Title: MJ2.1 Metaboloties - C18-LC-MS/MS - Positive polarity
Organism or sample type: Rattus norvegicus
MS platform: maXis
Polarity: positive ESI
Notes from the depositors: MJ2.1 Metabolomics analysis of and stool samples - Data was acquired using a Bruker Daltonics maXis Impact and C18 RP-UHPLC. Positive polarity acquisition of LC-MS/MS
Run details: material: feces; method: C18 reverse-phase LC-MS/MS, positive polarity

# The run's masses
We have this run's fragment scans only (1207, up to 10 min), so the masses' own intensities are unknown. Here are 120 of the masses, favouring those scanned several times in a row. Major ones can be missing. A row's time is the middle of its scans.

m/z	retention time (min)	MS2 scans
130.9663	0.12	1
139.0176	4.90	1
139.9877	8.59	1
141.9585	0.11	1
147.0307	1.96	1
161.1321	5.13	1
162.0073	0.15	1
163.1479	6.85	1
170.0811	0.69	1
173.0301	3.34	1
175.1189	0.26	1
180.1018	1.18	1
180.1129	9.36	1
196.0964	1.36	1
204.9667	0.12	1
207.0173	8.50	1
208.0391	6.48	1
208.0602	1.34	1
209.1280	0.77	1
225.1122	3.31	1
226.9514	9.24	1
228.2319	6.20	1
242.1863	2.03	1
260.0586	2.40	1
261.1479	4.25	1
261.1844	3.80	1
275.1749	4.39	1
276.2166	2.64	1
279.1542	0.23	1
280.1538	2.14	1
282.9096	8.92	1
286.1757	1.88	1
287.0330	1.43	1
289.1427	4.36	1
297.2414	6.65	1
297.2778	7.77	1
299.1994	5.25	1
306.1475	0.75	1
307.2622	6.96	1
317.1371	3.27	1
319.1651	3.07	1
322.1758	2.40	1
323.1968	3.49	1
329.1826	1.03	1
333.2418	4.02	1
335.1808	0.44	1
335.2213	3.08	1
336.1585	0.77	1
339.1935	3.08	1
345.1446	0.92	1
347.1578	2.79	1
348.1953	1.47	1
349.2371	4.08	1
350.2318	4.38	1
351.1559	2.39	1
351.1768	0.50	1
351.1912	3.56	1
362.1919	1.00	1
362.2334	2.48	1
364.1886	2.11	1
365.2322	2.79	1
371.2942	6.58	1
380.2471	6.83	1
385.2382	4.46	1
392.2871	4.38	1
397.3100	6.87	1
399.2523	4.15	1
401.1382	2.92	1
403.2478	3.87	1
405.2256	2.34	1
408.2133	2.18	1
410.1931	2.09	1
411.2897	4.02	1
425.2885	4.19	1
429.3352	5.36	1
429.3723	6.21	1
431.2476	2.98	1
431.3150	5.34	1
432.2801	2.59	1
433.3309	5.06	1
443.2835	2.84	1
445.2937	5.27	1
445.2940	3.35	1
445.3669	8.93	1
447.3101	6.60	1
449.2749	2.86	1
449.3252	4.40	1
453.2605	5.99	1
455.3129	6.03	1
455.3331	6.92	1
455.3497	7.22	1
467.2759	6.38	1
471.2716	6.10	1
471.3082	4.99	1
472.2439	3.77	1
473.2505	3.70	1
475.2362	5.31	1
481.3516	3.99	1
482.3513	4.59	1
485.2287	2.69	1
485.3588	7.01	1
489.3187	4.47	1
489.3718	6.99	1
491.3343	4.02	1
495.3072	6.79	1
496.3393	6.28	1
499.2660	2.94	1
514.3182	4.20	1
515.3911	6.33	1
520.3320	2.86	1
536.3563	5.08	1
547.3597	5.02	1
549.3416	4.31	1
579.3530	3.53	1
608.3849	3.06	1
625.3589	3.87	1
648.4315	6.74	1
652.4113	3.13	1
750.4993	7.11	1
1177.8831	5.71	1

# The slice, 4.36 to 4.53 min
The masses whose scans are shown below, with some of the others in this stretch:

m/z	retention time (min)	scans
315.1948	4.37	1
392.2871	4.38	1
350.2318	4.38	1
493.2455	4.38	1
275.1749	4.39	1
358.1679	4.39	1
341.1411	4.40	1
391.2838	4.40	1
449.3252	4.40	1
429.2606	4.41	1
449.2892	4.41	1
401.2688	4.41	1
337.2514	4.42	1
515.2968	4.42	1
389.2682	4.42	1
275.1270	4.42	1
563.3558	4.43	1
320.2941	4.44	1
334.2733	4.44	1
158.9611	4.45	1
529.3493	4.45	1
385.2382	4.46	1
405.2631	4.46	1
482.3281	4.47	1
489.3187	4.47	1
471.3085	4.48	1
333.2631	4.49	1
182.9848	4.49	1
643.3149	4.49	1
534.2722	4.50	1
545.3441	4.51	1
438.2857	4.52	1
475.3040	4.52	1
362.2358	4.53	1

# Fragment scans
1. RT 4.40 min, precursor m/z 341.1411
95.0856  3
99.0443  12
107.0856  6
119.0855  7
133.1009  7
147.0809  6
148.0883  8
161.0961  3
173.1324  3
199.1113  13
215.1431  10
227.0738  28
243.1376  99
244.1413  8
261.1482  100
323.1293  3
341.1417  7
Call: Ion formula C17H25O5S+; adduct and structure open. Another ion of the same compound would help confirm this.
Fragment ions:
  99.0443 C5H7O2+
  107.0856 C8H11+
  119.0855 C9H11+
  133.1009 C10H13+
  147.0809 C10H11O+
  199.1113 C14H15O+
  215.1431 C15H19O+
  227.0738 C11H15O3S+
  243.1376 C16H19O2+
  261.1482 C16H21O3+
  341.1417 C17H25O5S+ (precursor)

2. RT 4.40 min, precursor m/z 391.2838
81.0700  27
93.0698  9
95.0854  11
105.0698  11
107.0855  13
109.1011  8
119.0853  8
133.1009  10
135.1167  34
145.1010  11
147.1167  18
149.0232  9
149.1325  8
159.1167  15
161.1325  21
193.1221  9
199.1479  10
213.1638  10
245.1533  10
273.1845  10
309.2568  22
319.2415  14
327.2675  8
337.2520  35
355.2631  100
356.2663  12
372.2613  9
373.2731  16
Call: Likely formula C24H38O4 ([M+H]+, ion C24H39O4+).
Ranked candidates for C24H38O4 [M+H]+:
  3beta,6beta-Dihydroxychol-4-en-24-oic Acid, CC(CCC(=O)O)C1CCC2C3CC(O)C4=CC(O)CCC4(C)C3CCC12C 6%
  3beta,7beta-Dihydroxychol-5-en-24-oic Acid, CC(CCC(=O)O)C1CCC2C3C(O)C=C4CC(O)CCC4(C)C3CCC12C 6%
  other 88%
Fragment ions:
  81.0700 C6H9+
  93.0698 C7H9+
  95.0854 C7H11+
  105.0698 C8H9+
  107.0855 C8H11+
  109.1011 C8H13+
  119.0853 C9H11+
  133.1009 C10H13+
  135.1167 C10H15+
  145.1010 C11H13+
  147.1167 C11H15+
  149.0232 C8H5O3+
  149.1325 C11H17+
  159.1167 C12H15+
  161.1325 C12H17+
  193.1221 C12H17O2+
  199.1479 C15H19+
  213.1638 C16H21+
  245.1533 C16H21O2+
  273.1845 C18H25O2+
  309.2568 C23H33+
  319.2415 C24H31+
  327.2675 C23H35O+
  337.2520 C24H33O+
  355.2631 C24H35O2+
  373.2731 C24H37O3+

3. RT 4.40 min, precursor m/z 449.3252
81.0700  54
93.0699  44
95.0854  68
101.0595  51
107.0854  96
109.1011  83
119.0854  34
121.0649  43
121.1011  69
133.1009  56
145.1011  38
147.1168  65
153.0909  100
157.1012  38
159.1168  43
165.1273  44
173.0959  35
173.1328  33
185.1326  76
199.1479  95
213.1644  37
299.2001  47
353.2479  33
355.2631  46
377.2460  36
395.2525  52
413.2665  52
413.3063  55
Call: Tentative composition C27H45O5+.
Fragment ions:
  81.0700 C6H9+
  93.0699 C7H9+
  95.0854 C7H11+
  101.0595 C5H9O2+
  107.0854 C8H11+
  109.1011 C8H13+
  119.0854 C9H11+
  121.0649 C8H9O+
  121.1011 C9H13+
  133.1009 C10H13+
  145.1011 C11H13+
  147.1168 C11H15+
  153.0909 C9H13O2+
  157.1012 C12H13+
  159.1168 C12H15+
  165.1273 C11H17O+
  173.0959 C12H13O+
  173.1328 C13H17+
  185.1326 C14H17+
  199.1479 C15H19+
  213.1644 C16H21+
  353.2479 C24H33O2+
  355.2631 C24H35O2+
  413.3063 C27H41O3+

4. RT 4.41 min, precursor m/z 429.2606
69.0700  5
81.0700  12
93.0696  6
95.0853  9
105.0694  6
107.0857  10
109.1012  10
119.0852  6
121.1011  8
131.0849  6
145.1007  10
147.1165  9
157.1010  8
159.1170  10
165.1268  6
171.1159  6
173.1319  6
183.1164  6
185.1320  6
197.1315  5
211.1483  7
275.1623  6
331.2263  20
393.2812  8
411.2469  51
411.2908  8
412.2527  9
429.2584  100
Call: Low-mass fragments fit 173.1319 C13H17+, 159.1170 C12H15+, 157.1010 C12H13+, 147.1165 C11H15+, 145.1007 C11H13+, 131.0849 C10H11+, 121.1011 C9H13+, 119.0852 C9H11+, 109.1012 C8H13+, 107.0857 C8H11+, 105.0694 C8H9+, 95.0853 C7H11+, 93.0696 C7H9+, 81.0700 C6H9+, 69.0700 C5H9+. No formula scored well. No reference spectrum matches.

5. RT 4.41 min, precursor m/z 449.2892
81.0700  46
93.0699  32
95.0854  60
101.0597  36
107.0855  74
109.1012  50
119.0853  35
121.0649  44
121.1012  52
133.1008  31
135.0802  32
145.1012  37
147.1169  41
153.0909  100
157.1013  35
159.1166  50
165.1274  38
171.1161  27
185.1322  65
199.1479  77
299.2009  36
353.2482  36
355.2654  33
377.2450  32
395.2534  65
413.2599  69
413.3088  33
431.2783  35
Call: Ion formula C26H41O6+; adduct and structure open.
Fragment ions:
  81.0700 C6H9+
  93.0699 C7H9+
  95.0854 C7H11+
  101.0597 C5H9O2+
  107.0855 C8H11+
  109.1012 C8H13+
  119.0853 C9H11+
  121.0649 C8H9O+
  121.1012 C9H13+
  133.1008 C10H13+
  135.0802 C9H11O+
  145.1012 C11H13+
  147.1169 C11H15+
  153.0909 C9H13O2+
  157.1013 C12H13+
  159.1166 C12H15+
  165.1274 C11H17O+
  171.1161 C13H15+
  185.1322 C14H17+
  199.1479 C15H19+
  299.2009 C20H27O2+
  353.2482 C24H33O2+
  431.2783 C26H39O5+

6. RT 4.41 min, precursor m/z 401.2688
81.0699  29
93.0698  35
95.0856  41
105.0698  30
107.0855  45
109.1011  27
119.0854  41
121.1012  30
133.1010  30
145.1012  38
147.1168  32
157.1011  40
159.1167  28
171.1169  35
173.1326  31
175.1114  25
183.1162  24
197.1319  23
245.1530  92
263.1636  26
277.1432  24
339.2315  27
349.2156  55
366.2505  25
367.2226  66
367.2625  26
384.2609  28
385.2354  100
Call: Tentative composition C25H37O4+.
Fragment ions:
  81.0699 C6H9+
  93.0698 C7H9+
  95.0856 C7H11+
  105.0698 C8H9+
  107.0855 C8H11+
  109.1011 C8H13+
  119.0854 C9H11+
  121.1012 C9H13+
  133.1010 C10H13+
  145.1012 C11H13+
  147.1168 C11H15+
  157.1011 C12H13+
  159.1167 C12H15+
  171.1169 C13H15+
  173.1326 C13H17+
  175.1114 C12H15O+
  183.1162 C14H15+
  197.1319 C15H17+
  245.1530 C16H21O2+
  263.1636 C16H23O3+
  277.1432 C16H21O4+
  339.2315 C23H31O2+
  349.2156 C24H29O2+

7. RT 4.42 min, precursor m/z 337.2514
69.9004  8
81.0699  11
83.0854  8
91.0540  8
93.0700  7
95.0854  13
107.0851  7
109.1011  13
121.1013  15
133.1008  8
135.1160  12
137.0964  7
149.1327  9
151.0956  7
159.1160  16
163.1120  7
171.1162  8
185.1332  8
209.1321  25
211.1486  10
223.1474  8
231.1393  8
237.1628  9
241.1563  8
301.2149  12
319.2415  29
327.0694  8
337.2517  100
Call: Tentative composition C24H33O+. This scan alone may not settle the call.
Fragment ions:
  81.0699 C6H9+
  83.0854 C6H11+
  91.0540 C7H7+
  93.0700 C7H9+
  95.0854 C7H11+
  107.0851 C8H11+
  109.1011 C8H13+
  121.1013 C9H13+
  133.1008 C10H13+
  135.1160 C10H15+
  137.0964 C9H13O+
  149.1327 C11H17+
  159.1160 C12H15+
  163.1120 C11H15O+
  171.1162 C13H15+
  185.1332 C14H17+
  209.1321 C16H17+
  211.1486 C16H19+
  223.1474 C17H19+
  237.1628 C18H21+
  319.2415 C24H31+
  337.2517 C24H33O+ (precursor)

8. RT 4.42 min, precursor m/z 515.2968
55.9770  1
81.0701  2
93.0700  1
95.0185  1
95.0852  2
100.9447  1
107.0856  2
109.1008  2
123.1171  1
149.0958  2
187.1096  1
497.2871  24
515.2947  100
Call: Likely formula C28H44O7 ([M+Na]+, ion C28H44NaO7+).
Fragment ions:
  81.0701 C6H9+
  93.0700 C7H9+
  95.0852 C7H11+
  107.0856 C8H11+
  109.1008 C8H13+
  123.1171 C9H15+
  149.0958 C10H13O+
  187.1096 C11H16NaO+
  497.2871 C28H42NaO6+
  515.2947 C28H44NaO7+ (precursor)

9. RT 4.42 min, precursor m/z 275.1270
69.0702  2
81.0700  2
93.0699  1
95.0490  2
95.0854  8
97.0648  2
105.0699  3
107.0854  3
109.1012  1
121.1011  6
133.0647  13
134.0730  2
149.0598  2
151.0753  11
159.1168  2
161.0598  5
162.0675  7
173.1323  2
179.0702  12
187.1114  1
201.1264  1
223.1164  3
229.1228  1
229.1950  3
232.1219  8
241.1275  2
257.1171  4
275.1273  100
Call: Ion formula C16H19O4+; adduct and structure open.
Fragment ions:
  69.0702 C5H9+
  81.0700 C6H9+
  93.0699 C7H9+
  95.0490 C6H7O+
  95.0854 C7H11+
  97.0648 C6H9O+
  105.0699 C8H9+
  107.0854 C8H11+
  109.1012 C8H13+
  121.1011 C9H13+
  133.0647 C9H9O+
  134.0730 C9H10O+•
  149.0598 C9H9O2+
  151.0753 C9H11O2+
  159.1168 C12H15+
  161.0598 C10H9O2+
  162.0675 C10H10O2+•
  173.1323 C13H17+
  179.0702 C10H11O3+
  187.1114 C13H15O+
  201.1264 C14H17O+
  229.1228 C15H17O2+
  257.1171 C16H17O3+
  275.1273 C16H19O4+ (precursor)

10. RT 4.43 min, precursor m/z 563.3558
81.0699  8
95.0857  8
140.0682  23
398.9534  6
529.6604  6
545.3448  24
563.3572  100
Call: Neutral losses: H2O to 545.3448. Low-mass fragments fit 95.0857 C7H11+, 81.0699 C6H9+. Ranked ion formulas (unconfirmed): C31H48N4NaO4+, score 0.12. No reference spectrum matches.

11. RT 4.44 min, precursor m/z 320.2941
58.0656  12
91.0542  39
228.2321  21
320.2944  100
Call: Likely formula C21H38NO ([M]+, ion C21H38NO+).
Ranked candidates for C21H38NO [M]+:
  benzyl-(12-hydroxydodecyl)-dimethylazanium, C[N+](C)(CCCCCCCCCCCCO)Cc1ccccc1 48%
  benzyl-(2-hydroxydodecyl)-dimethylazanium, CCCCCCCCCCC(O)C[N+](C)(C)Cc1ccccc1 12%
  benzyl-(11-hydroxydodecyl)-dimethylazanium, CC(O)CCCCCCCCCC[N+](C)(C)Cc1ccccc1 10%
  other 30%
Fragment ions:
  58.0656 C3H8N+
  91.0542 C7H7+
  228.2321 C14H30NO+
  320.2944 C21H38NO+ (precursor)

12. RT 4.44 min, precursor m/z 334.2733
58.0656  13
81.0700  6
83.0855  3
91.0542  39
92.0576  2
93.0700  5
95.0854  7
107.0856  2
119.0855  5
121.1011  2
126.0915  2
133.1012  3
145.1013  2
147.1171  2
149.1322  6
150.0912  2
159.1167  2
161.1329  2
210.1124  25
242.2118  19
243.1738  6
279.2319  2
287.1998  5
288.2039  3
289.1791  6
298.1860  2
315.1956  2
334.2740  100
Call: Likely formula C21H36NO2 ([M]+, ion C21H36NO2+).
Ranked candidates:
  C[N+](C)(CCCCCCCCCCCC(=O)O)Cc1ccccc1 as [M]+ (in silico) 19%
  pregnenolone, CC(=O)C1CCC2C3CC=C4CC(O)CCC4(C)C3CCC12C as [M+NH4]+ 4%
  other 77%
Fragment ions:
  58.0656 C3H8N+
  81.0700 C6H9+
  83.0855 C6H11+
  91.0542 C7H7+
  93.0700 C7H9+
  95.0854 C7H11+
  107.0856 C8H11+
  119.0855 C9H11+
  121.1011 C9H13+
  126.0915 C7H12NO+
  133.1012 C10H13+
  145.1013 C11H13+
  147.1171 C11H15+
  149.1322 C11H17+
  150.0912 C9H12NO+
  159.1167 C12H15+
  161.1329 C12H17+
  242.2118 C14H28NO2+
  279.2319 C18H31O2+
  334.2740 C21H36NO2+ (precursor)

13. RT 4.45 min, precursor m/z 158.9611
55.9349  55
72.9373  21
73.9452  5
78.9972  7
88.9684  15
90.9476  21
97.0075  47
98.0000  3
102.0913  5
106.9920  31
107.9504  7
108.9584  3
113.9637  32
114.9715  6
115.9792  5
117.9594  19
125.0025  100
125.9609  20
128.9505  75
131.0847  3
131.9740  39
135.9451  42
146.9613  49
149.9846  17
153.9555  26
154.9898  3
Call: Reads as inorganic or metal-containing ion.

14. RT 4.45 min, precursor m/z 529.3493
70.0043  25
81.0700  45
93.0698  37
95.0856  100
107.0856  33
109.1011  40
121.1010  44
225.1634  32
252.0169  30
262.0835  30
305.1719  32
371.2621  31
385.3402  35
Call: Low-mass fragments fit 121.1010 C9H13+, 109.1011 C8H13+, 107.0856 C8H11+, 95.0856 C7H11+, 93.0698 C7H9+, 81.0700 C6H9+. No formula scored well. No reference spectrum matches.

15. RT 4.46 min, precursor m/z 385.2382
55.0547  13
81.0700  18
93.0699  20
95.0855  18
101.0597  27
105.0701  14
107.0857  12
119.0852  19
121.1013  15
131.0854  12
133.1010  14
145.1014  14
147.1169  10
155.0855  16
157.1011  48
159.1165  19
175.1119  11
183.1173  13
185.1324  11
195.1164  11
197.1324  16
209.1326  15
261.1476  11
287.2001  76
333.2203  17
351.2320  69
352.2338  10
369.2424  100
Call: Tentative composition C24H33O4+.
Fragment ions:
  55.0547 C4H7+
  81.0700 C6H9+
  93.0699 C7H9+
  95.0855 C7H11+
  101.0597 C5H9O2+
  105.0701 C8H9+
  107.0857 C8H11+
  119.0852 C9H11+
  121.1013 C9H13+
  131.0854 C10H11+
  133.1010 C10H13+
  145.1014 C11H13+
  147.1169 C11H15+
  155.0855 C12H11+
  157.1011 C12H13+
  159.1165 C12H15+
  175.1119 C12H15O+
  183.1173 C14H15+
  185.1324 C14H17+
  195.1164 C15H15+
  197.1324 C15H17+
  209.1326 C16H17+
  261.1476 C16H21O3+
  287.2001 C19H27O2+

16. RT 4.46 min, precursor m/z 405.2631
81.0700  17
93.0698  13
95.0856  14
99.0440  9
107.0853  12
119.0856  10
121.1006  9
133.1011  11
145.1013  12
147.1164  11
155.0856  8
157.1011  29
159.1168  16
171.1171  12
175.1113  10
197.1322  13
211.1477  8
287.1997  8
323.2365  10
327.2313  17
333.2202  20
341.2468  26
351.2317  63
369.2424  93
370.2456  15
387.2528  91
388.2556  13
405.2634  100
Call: Likely formula C24H36O5 ([M+H]+, ion C24H37O5+).
Ranked candidates for C24H36O5 [M+H]+:
  12alpha-hydroxy-3,7-diketocholanic acid, CC(CCC(=O)O)C1CCC2C3C(=O)CC4CC(=O)CCC4(C)C3CC(O)C12C 15%
  3alpha,12alpha-Dihydroxy-6-oxo-5beta-chol-7-en-24-oic Acid, CC(CCC(=O)O)C1CCC2C3=CC(=O)C4CC(O)CCC4(C)C3CC(O)C21C 9%
  6,7-diketolithocholic acid, CC(CCC(=O)O)C1CCC2C3C(=O)C(=O)C4CC(O)CCC4(C)C3CCC12C 4%
  3alpha-Hydroxy-1,7-dioxo-5beta-cholan-24-oic Acid, CC(CCC(=O)O)C1CCC2C3C(=O)CC4CC(O)CC(=O)C4(C)C3CCC12C 4%
  2beta,3beta-Dihydroxy-6-oxo-5alpha-chol-7-en-24-oic acid, CC(CCC(=O)O)C1CCC2C3=CC(=O)C4CC(O)C(O)CC4(C)C3CCC21C 3%
  other 65%
Fragment ions:
  81.0700 C6H9+
  93.0698 C7H9+
  95.0856 C7H11+
  99.0440 C5H7O2+
  107.0853 C8H11+
  119.0856 C9H11+
  121.1006 C9H13+
  133.1011 C10H13+
  145.1013 C11H13+
  147.1164 C11H15+
  155.0856 C12H11+
  157.1011 C12H13+
  159.1168 C12H15+
  171.1171 C13H15+
  175.1113 C12H15O+
  197.1322 C15H17+
  211.1477 C16H19+
  287.1997 C19H27O2+
  323.2365 C23H31O+
  327.2313 C22H31O2+
  333.2202 C24H29O+
  341.2468 C23H33O2+
  351.2317 C24H31O2+
  369.2424 C24H33O3+
  387.2528 C24H35O4+
  405.2634 C24H37O5+ (precursor)

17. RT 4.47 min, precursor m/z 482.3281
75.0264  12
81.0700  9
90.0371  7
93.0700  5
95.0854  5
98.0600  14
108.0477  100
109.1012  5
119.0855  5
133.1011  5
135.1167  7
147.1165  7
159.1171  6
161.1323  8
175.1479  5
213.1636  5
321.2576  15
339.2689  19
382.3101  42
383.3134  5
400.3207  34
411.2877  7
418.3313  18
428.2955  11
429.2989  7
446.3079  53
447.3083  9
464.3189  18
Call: Likely formula C27H47NO4S ([M+H]+, ion C27H48NO4S+).
Ranked candidates for C27H47NO4S [M+H]+:
  CC(CCC(=O)NCCS(C)=O)C1CCC2C3C(O)CC4CC(O)CCC4(C)C3CCC12C 27%
  CC(CCC(=O)NCCS(C)=O)C1CCC2C3CCC4CC(O)CCC4(C)C3CC(O)C12C 11%
  CC(CCC(=O)NCCS(C)=O)C1CCC2C3CC(O)C4CC(O)CCC4(C)C3CCC12C (in silico) 6%
  other 56%
Fragment ions:
  75.0264 C3H7S+
  81.0700 C6H9+
  90.0371 C3H8NS+
  93.0700 C7H9+
  95.0854 C7H11+
  98.0600 C5H8NO+
  108.0477 C3H10NOS+
  109.1012 C8H13+
  119.0855 C9H11+
  133.1011 C10H13+
  135.1167 C10H15+
  147.1165 C11H15+
  159.1171 C12H15+
  161.1323 C12H17+
  175.1479 C13H19+
  213.1636 C16H21+
  321.2576 C24H33+
  339.2689 C24H35O+
  382.3101 C26H40NO+
  400.3207 C26H42NO2+
  418.3313 C26H44NO3+
  446.3079 C27H44NO2S+
  464.3189 C27H46NO3S+

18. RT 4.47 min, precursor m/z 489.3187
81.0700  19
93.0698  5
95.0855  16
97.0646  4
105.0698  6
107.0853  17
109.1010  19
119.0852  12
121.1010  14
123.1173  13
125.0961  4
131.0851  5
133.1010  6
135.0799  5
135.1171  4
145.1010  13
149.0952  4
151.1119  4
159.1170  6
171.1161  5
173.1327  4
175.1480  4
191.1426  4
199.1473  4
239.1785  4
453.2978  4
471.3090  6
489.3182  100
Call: Likely formula C27H46O6 ([M+Na]+, ion C27H46NaO6+).
Fragment ions:
  81.0700 C6H9+
  93.0698 C7H9+
  95.0855 C7H11+
  97.0646 C6H9O+
  105.0698 C8H9+
  107.0853 C8H11+
  109.1010 C8H13+
  119.0852 C9H11+
  121.1010 C9H13+
  123.1173 C9H15+
  125.0961 C8H13O+
  131.0851 C10H11+
  133.1010 C10H13+
  135.0799 C9H11O+
  135.1171 C10H15+
  145.1010 C11H13+
  149.0952 C10H13O+
  151.1119 C10H15O+
  159.1170 C12H15+
  171.1161 C13H15+
  173.1327 C13H17+
  175.1480 C13H19+
  191.1426 C13H19O+
  199.1473 C15H19+
  239.1785 C18H23+
  471.3090 C27H44NaO5+
  489.3182 C27H46NaO6+ (precursor)

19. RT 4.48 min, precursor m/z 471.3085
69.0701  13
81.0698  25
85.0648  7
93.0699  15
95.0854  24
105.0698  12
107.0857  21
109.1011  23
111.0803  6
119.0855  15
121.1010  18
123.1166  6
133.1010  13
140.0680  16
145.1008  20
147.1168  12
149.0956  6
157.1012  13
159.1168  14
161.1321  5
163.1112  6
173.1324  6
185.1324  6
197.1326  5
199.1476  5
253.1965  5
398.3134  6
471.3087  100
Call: Tentative composition C27H44NaO5+. Another ion of the same compound would help confirm this.
Fragment ions:
  69.0701 C5H9+
  81.0698 C6H9+
  85.0648 C5H9O+
  93.0699 C7H9+
  95.0854 C7H11+
  105.0698 C8H9+
  107.0857 C8H11+
  109.1011 C8H13+
  111.0803 C7H11O+
  119.0855 C9H11+
  121.1010 C9H13+
  123.1166 C9H15+
  133.1010 C10H13+
  145.1008 C11H13+
  147.1168 C11H15+
  149.0956 C10H13O+
  157.1012 C12H13+
  159.1168 C12H15+
  161.1321 C12H17+
  163.1112 C11H15O+
  173.1324 C13H17+
  185.1324 C14H17+
  197.1326 C15H17+
  199.1476 C15H19+
  471.3087 C27H44NaO5+ (precursor)

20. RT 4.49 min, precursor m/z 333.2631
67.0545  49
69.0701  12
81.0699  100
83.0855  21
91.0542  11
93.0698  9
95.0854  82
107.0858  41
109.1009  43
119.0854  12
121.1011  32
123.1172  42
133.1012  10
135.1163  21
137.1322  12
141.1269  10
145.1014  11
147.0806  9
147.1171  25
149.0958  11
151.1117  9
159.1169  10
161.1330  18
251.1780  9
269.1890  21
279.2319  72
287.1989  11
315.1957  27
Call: Likely formula C18H36O5 ([M+H]+, ion C18H37O5+).
Fragment ions:
  67.0545 C5H7+
  69.0701 C5H9+
  81.0699 C6H9+
  83.0855 C6H11+
  91.0542 C7H7+
  93.0698 C7H9+
  95.0854 C7H11+
  107.0858 C8H11+
  109.1009 C8H13+
  119.0854 C9H11+
  121.1011 C9H13+
  123.1172 C9H15+
  133.1012 C10H13+
  135.1163 C10H15+
  137.1322 C10H17+
  141.1269 C9H17O+
  145.1014 C11H13+
  147.0806 C10H11O+
  147.1171 C11H15+
  149.0958 C10H13O+
  151.1117 C10H15O+
  159.1169 C12H15+
  161.1330 C12H17+
  279.2319 C18H31O2+

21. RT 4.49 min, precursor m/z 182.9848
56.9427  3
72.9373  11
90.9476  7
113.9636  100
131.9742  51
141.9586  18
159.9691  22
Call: Reads as inorganic or metal-containing ion.

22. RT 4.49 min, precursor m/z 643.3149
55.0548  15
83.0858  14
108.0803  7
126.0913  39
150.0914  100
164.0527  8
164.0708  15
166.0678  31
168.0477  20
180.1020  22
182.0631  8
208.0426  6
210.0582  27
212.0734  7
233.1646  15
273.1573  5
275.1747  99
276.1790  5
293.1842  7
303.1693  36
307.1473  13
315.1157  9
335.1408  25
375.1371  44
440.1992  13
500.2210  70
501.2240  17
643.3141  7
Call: Likely formula C33H46N4O7S ([M+H]+, ion C33H47N4O7S+).
Fragment ions:
  55.0548 C4H7+
  83.0858 C6H11+
  108.0803 C7H10N+
  126.0913 C7H12NO+
  150.0914 C9H12NO+
  164.0527 C9H10NS+
  164.0708 C9H10NO2+
  166.0678 C9H12NS+
  168.0477 C8H10NOS+
  180.1020 C10H14NO2+
  182.0631 C9H12NOS+
  208.0426 C10H10NO2S+
  210.0582 C10H12NO2S+
  212.0734 C10H14NO2S+
  233.1646 C14H21N2O+
  275.1747 C16H23N2O2+
  303.1693 C17H23N2O3+
  375.1371 C19H23N2O4S+
  440.1992 C24H30N3O3S+
  500.2210 C26H34N3O5S+
  643.3141 C33H47N4O7S+ (precursor)

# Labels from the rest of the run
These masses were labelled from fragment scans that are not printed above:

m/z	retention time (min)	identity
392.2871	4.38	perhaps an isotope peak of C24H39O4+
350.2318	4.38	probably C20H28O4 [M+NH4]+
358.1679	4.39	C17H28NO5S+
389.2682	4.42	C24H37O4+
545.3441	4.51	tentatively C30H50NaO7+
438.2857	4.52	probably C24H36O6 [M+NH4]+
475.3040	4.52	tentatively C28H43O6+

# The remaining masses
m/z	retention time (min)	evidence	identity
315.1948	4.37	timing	probably [M+H-H2O]+ of the molecule that gives 350.2318 (C20H28O4)
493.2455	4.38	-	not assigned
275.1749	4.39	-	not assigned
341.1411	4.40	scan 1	probably C17H25O5S+
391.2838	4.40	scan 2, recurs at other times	probably C24H38O4 [M+H]+ (perhaps background, or a peak's tail)
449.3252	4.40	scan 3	tentatively C27H45O5+
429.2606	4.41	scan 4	not assigned
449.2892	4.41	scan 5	C26H41O6+
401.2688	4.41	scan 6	tentatively C25H37O4+
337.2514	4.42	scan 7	tentatively C24H33O+
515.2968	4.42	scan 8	probably C28H44O7 [M+Na]+
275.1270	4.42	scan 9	C16H19O4+
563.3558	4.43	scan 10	not assigned
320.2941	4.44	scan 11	probably C21H38NO [M]+
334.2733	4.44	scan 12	probably C21H36NO2 [M]+
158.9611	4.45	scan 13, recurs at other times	probably an inorganic or metal-containing ion (perhaps background, or a peak's tail)
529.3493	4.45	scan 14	not assigned
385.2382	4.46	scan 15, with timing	probably [M+H-2H2O]+ of the molecule that gives 438.2857 (C24H36O6)
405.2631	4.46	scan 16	probably C24H36O5 [M+H]+
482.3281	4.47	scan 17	probably C27H47NO4S [M+H]+
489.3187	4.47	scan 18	probably C27H46O6 [M+Na]+
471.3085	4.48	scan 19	tentatively C27H44NaO5+
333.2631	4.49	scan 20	probably C18H36O5 [M+H]+
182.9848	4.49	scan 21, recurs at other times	probably an inorganic or metal-containing ion (perhaps background, or a peak's tail)
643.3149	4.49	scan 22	probably C33H46N4O7S [M+H]+
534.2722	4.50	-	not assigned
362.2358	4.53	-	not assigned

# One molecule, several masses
- At 4.38 min, 2 masses probably come from one molecule, C20H28O4: 350.2318 [M+NH4]+ and 315.1948 [M+H-H2O]+.
- At 4.52 min, 2 masses probably come from one molecule, C24H36O6: 438.2857 [M+NH4]+ and 385.2382 [M+H-2H2O]+.